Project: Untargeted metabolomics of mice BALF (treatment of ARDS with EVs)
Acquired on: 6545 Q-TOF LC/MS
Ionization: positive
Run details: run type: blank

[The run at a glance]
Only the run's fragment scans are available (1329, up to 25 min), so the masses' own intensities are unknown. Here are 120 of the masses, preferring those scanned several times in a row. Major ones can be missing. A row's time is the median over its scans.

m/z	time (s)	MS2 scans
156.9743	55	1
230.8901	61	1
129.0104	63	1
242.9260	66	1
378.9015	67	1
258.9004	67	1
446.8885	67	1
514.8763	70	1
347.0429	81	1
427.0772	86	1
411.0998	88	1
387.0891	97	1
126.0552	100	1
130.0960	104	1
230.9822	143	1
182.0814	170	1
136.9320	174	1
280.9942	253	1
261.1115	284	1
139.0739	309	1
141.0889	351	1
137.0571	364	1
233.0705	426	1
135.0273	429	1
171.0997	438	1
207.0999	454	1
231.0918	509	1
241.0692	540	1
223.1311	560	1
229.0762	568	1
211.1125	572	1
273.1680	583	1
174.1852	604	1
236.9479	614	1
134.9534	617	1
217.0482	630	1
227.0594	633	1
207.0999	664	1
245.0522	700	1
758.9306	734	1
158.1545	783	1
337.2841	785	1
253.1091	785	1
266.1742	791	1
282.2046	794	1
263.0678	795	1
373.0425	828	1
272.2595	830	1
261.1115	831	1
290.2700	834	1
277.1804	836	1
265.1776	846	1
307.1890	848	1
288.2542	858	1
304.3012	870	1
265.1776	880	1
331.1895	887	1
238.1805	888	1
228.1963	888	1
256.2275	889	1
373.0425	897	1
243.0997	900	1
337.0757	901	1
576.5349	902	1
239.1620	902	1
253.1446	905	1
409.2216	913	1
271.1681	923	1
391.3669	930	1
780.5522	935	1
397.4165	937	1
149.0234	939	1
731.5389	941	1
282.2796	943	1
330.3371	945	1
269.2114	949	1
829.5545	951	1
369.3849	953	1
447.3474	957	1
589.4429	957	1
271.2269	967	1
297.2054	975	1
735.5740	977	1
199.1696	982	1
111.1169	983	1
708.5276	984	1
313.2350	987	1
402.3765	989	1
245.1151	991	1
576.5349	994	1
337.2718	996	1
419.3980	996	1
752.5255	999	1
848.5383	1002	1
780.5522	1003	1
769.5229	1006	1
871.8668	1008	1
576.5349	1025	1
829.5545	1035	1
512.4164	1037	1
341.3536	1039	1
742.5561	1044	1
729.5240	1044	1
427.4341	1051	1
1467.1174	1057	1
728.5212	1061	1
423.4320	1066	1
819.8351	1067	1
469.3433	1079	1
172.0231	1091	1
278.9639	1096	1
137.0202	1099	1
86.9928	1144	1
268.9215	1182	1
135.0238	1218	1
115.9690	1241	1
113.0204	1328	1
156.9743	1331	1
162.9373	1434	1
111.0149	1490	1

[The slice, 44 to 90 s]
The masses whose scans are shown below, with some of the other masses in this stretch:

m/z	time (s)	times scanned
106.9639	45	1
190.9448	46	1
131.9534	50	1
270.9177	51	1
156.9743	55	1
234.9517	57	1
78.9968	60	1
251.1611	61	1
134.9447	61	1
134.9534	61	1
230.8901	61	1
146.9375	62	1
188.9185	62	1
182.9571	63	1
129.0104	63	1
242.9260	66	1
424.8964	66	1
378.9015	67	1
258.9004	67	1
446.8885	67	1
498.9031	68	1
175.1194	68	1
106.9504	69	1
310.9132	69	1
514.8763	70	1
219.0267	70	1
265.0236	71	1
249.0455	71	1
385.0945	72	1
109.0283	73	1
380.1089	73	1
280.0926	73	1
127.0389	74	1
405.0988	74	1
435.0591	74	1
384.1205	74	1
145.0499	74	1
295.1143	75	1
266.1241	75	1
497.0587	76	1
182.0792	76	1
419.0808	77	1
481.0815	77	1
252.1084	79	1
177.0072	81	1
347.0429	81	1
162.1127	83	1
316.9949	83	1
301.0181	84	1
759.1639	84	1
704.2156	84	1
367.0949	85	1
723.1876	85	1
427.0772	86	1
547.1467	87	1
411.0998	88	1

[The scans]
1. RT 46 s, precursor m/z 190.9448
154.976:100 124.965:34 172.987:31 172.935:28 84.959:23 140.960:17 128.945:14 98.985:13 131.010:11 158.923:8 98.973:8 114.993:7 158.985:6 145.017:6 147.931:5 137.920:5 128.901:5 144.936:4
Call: Reads as inorganic or metal-containing ion.

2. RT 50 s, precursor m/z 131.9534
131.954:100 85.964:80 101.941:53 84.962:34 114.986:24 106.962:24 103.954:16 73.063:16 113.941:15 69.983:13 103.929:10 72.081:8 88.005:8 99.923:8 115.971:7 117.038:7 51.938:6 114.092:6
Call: Reads as inorganic or metal-containing ion.

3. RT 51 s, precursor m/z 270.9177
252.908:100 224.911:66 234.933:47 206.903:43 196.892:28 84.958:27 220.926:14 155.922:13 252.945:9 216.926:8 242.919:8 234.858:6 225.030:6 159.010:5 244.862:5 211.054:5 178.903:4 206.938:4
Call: Reads as inorganic or metal-containing ion.

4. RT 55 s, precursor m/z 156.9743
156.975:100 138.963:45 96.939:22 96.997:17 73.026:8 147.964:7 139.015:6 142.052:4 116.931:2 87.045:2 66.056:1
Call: Reads as inorganic or metal-containing ion.

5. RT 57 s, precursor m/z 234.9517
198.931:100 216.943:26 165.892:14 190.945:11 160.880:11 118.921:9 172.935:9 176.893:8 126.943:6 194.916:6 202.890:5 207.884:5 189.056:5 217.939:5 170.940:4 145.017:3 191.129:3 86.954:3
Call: Reads as inorganic or metal-containing ion. A better scan would help confirm this.

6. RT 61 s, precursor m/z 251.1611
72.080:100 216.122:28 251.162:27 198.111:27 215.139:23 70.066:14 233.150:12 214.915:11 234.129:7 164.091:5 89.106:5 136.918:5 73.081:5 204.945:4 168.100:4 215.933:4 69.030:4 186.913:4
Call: Likely formula C10H22N2O5 ([M+H]+, ion C10H23N2O5+).
Chance of each structure for C10H22N2O5 [M+H]+:
  NCCCCNCC(=O)C(O)C(O)C(O)CO (in silico) 5%
  NCCCCNC1C(O)OC(CO)C(O)C1O (in silico) 4%
  NCCCCNCC1(O)OC(CO)C(O)C1O (in silico) 4%
  NCCCCNC(C=O)C(O)C(O)C(O)CO (in silico) 3%
  something else 84%
Fragment ions:
  m/z 70.066 C4H8N+
  m/z 72.080 C4H10N+
  m/z 198.111 C10H16NO3+
  m/z 215.139 C10H19N2O3+
  m/z 216.122 C10H18NO4+
  m/z 233.150 C10H21N2O4+
  m/z 251.162 precursor

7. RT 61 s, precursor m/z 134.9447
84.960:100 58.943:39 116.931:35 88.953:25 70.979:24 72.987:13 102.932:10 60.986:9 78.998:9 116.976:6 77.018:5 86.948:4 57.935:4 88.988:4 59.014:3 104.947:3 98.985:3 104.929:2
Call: Reads as inorganic or metal-containing ion.

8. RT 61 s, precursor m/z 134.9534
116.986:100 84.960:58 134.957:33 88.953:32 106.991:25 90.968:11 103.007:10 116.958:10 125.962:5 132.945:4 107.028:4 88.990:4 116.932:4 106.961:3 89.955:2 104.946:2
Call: Reads as inorganic or metal-containing ion.

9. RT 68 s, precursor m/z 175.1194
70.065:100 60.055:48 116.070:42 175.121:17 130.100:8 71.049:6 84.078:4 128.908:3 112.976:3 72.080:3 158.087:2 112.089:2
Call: C6H14N4O2, seen as [M+H]+. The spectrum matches Arginine, N=C(N)NCCCC(N)C(=O)O (MSI level 2).
Fragment ions:
  m/z 70.065 C4H8N+
  m/z 71.049 C4H7O+
  m/z 72.080 C4H10N+
  m/z 116.070 C5H10NO2+ from *CCCC(N)C(=O)O
  m/z 175.121 precursor

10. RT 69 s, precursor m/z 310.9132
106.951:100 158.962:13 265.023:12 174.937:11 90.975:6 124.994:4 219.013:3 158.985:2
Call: Reads as inorganic or metal-containing ion.

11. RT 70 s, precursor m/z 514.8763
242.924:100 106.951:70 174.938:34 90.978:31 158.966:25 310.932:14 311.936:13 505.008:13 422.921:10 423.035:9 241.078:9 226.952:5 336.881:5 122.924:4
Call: Reads as inorganic or metal-containing ion.

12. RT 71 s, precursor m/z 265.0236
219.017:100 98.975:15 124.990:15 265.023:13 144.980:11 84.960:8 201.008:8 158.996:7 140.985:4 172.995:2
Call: Reads as metal adduct ion.

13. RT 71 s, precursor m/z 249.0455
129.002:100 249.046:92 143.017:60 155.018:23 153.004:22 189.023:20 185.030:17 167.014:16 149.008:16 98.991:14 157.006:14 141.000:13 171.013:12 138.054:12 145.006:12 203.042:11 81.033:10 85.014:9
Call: Mass differences fit C2H4O2 to 189.023, CH2O2 + H2O to 185.030. Formula: undetermined. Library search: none.

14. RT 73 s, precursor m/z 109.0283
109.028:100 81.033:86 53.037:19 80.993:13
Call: Likely formula C6H4O2 ([M+H]+, ion C6H5O2+).
Chance of each structure:
  5-Hydroxymethyl-2-furancarboxaldehyde, O=Cc1ccc(CO)o1 as [M+H-H2O]+ 16%
  1,4-benzoquinone, O=C1C=CC(=O)C=C1 as [M+H]+ 13%
  1,2-Benzoquinone, O=C1C=CC=CC1=O as [M+H]+ 11%
  something else 60%
Fragment ions:
  m/z 81.033 C5H5O+
  m/z 109.028 precursor

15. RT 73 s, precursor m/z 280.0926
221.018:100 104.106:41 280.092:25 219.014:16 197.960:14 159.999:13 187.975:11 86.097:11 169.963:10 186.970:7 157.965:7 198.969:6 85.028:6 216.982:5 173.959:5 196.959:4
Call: Likely Glycero-3-phosphocholine, C[N+](C)(C)CCOP(=O)([O-])OCC(O)CO (C8H20NO6P, [M+Na]+).
Chance of each structure for C8H20NO6P [M+Na]+:
  Glycero-3-phosphocholine, C[N+](C)(C)CCOP(=O)([O-])OCC(O)CO 84%
  beta-glycerylphosphocholine, C[N+](C)(C)CCOP(=O)([O-])OC(CO)CO 12%
  something else 4%
Fragment ions:
  m/z 85.028 C4H5O2+
  m/z 86.097 C5H12N+
  m/z 104.106 C5H14NO+ choline
  m/z 221.018 C5H11NaO6P+ from *CCOP(=O)([O-])OCC(O)CO
  m/z 280.092 precursor

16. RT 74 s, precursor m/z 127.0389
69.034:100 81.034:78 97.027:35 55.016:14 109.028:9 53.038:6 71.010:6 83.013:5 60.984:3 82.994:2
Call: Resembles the [M+H-H2O]+ spectrum of Monomethyl glutaric acid (COC(=O)CCCC(=O)O, m/z 129.0546); the precursor differs by -H2. (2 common, 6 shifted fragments) Ion formula C6H7O3+. The scaffold is a hypothesis.
Fragment ions:
  m/z 53.038 C4H5+
  m/z 69.034 C4H5O+
  m/z 81.034 C5H5O+
  m/z 83.013 C4H3O2+
  m/z 97.027 C5H5O2+
  m/z 109.028 C6H5O2+

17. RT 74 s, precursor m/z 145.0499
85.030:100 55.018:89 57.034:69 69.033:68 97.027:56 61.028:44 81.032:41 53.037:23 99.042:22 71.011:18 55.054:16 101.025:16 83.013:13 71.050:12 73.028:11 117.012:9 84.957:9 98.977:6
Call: Ion formula C6H9O4+; adduct and structure open.
Fragment ions:
  m/z 55.018 C3H3O+
  m/z 55.054 C4H7+
  m/z 57.034 C3H5O+
  m/z 61.028 C2H5O2+
  m/z 69.033 C4H5O+
  m/z 71.050 C4H7O+
  m/z 73.028 C3H5O2+
  m/z 83.013 C4H3O2+
  m/z 85.030 C4H5O2+
  m/z 97.027 C5H5O2+

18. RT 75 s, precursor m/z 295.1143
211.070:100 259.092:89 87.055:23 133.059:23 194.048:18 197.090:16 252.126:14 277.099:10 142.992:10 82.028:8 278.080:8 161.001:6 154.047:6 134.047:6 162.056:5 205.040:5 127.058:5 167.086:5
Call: Likely formula C10H18N2O8 ([M+H]+, ion C10H19N2O8+).
Chance of each structure for C10H18N2O8 [M+H]+:
  Fructose-asparagine, NC(=O)CC(NCC(=O)C(O)C(O)C(O)CO)C(=O)O 30%
  NC(=O)CC(NCC1(O)OCC(O)C(O)C1O)C(=O)O 4%
  NC(=O)CC(NC(C=O)C(O)C(O)C(O)CO)C(=O)O (in silico) 4%
  something else 62%
Fragment ions:
  m/z 82.028 C4H4NO+
  m/z 87.055 C3H7N2O+
  m/z 162.056 C9H8NO2+
  m/z 211.070 C9H11N2O4+
  m/z 259.092 C10H15N2O6+

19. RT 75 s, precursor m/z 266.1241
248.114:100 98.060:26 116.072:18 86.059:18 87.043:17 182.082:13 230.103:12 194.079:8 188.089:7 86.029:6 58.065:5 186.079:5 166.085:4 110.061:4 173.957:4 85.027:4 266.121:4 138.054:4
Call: Likely formula C10H19NO7 ([M+H]+, ion C10H20NO7+).
Chance of each structure for C10H19NO7 [M+H]+:
  1-[(3-carboxypropyl)amino]-1-deoxy-fructofuranose, O=C(O)CCCNCC1(O)OC(CO)C(O)C1O 30%
  O=C(O)CCCNCC1(O)OCC(O)C(O)C1O 9%
  O=C(O)CCCNC1C(O)OC(CO)C(O)C1O 6%
  O=C(O)CCCNCC(=O)C(O)C(O)C(O)CO 4%
  O=C(O)CCCNCC1OC(O)(CO)C(O)C1O 3%
  something else 48%
Fragment ions:
  m/z 58.065 C3H8N+
  m/z 86.059 C4H8NO+
  m/z 98.060 C5H8NO+
  m/z 110.061 C6H8NO+
  m/z 182.082 C9H12NO3+
  m/z 230.103 C10H16NO5+
  m/z 248.114 C10H18NO6+

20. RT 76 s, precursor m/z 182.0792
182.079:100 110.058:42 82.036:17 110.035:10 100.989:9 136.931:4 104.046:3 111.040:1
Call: Ion formula probably C7H13NNaO3+.
Fragment ions:
  m/z 110.058 C4H9NNaO+
  m/z 182.079 precursor

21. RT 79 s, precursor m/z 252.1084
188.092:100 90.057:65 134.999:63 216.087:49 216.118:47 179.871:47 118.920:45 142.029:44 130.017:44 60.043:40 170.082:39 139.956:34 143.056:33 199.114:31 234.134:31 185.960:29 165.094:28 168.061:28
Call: Ion formula probably C9H18NO7+. The call may need more than this one scan. Much of the strong signal is not assigned to this ion.

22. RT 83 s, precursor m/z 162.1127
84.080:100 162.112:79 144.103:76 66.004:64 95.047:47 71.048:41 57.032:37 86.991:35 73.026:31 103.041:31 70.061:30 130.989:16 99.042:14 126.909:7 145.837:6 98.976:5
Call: Ion formula C7H16NO3+; adduct and structure open.

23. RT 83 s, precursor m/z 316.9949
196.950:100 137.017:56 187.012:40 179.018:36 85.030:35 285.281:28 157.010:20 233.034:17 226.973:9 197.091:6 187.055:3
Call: Candidate ion formulas, none certain: C6H11N2O9P2+ 0.32. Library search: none.

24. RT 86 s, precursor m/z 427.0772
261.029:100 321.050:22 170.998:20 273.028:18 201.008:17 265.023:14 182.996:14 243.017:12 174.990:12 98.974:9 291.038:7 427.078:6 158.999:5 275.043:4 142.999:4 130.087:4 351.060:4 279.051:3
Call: Mass differences fit C6H10O5 to 265.023. Formula: undetermined. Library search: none.

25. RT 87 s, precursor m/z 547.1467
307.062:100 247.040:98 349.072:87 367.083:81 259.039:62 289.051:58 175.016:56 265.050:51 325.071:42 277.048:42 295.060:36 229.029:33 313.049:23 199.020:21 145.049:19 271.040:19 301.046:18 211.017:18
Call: Mass differences fit C6H12O6 to 367.083. Formula: undetermined. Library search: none.

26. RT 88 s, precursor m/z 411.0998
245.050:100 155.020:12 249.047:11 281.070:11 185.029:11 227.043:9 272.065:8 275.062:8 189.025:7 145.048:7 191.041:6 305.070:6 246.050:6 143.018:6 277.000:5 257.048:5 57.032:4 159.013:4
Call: Mass differences fit C6H10O5 to 249.047. Candidate ion formulas, none certain: C19H20N2NaO5S+ 0.09; C16H19N4O7S+ 0.08. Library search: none.

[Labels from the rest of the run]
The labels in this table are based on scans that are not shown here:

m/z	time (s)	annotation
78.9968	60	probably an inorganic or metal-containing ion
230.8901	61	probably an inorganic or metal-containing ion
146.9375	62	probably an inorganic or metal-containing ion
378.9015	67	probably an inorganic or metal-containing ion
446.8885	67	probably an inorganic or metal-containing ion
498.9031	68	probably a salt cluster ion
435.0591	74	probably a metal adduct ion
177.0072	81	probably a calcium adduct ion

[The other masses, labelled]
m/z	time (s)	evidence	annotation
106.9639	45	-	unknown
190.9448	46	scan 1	probably an inorganic or metal-containing ion
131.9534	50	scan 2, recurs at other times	probably an inorganic or metal-containing ion (perhaps background, or a peak's tail)
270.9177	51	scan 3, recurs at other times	probably an inorganic or metal-containing ion (perhaps background, or a peak's tail)
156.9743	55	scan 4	probably an inorganic or metal-containing ion
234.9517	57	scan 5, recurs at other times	probably an inorganic or metal-containing ion (perhaps background, or a peak's tail)
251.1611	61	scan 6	probably C10H22N2O5 [M+H]+
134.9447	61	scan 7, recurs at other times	probably an inorganic or metal-containing ion (perhaps background, or a peak's tail)
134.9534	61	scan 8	probably an inorganic or metal-containing ion
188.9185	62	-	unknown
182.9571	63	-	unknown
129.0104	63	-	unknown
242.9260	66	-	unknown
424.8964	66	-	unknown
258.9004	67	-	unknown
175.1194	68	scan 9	putatively Arginine, C6H14N4O2 [M+H]+
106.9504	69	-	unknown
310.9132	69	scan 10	probably an inorganic or metal-containing ion
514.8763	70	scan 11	probably an inorganic or metal-containing ion
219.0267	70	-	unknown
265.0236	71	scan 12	probably a metal adduct ion
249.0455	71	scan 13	unknown
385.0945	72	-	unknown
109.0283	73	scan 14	probably C6H4O2 [M+H]+
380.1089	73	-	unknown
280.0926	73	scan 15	likely Glycero-3-phosphocholine, C8H20NO6P [M+Na]+
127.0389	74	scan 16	C6H7O3+
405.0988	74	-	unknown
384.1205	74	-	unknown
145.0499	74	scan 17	C6H9O4+
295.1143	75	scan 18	probably C10H18N2O8 [M+H]+
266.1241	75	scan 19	probably C10H19NO7 [M+H]+
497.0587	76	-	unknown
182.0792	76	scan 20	tentatively C7H13NNaO3+
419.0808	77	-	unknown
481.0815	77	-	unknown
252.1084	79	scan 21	tentatively C9H18NO7+ (the spectrum may be mixed)
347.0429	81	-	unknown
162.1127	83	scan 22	probably C7H16NO3+
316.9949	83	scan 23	unknown
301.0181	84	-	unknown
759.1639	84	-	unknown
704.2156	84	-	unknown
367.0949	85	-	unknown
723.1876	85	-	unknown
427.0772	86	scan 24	unknown
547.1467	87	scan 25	unknown
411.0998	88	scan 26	unknown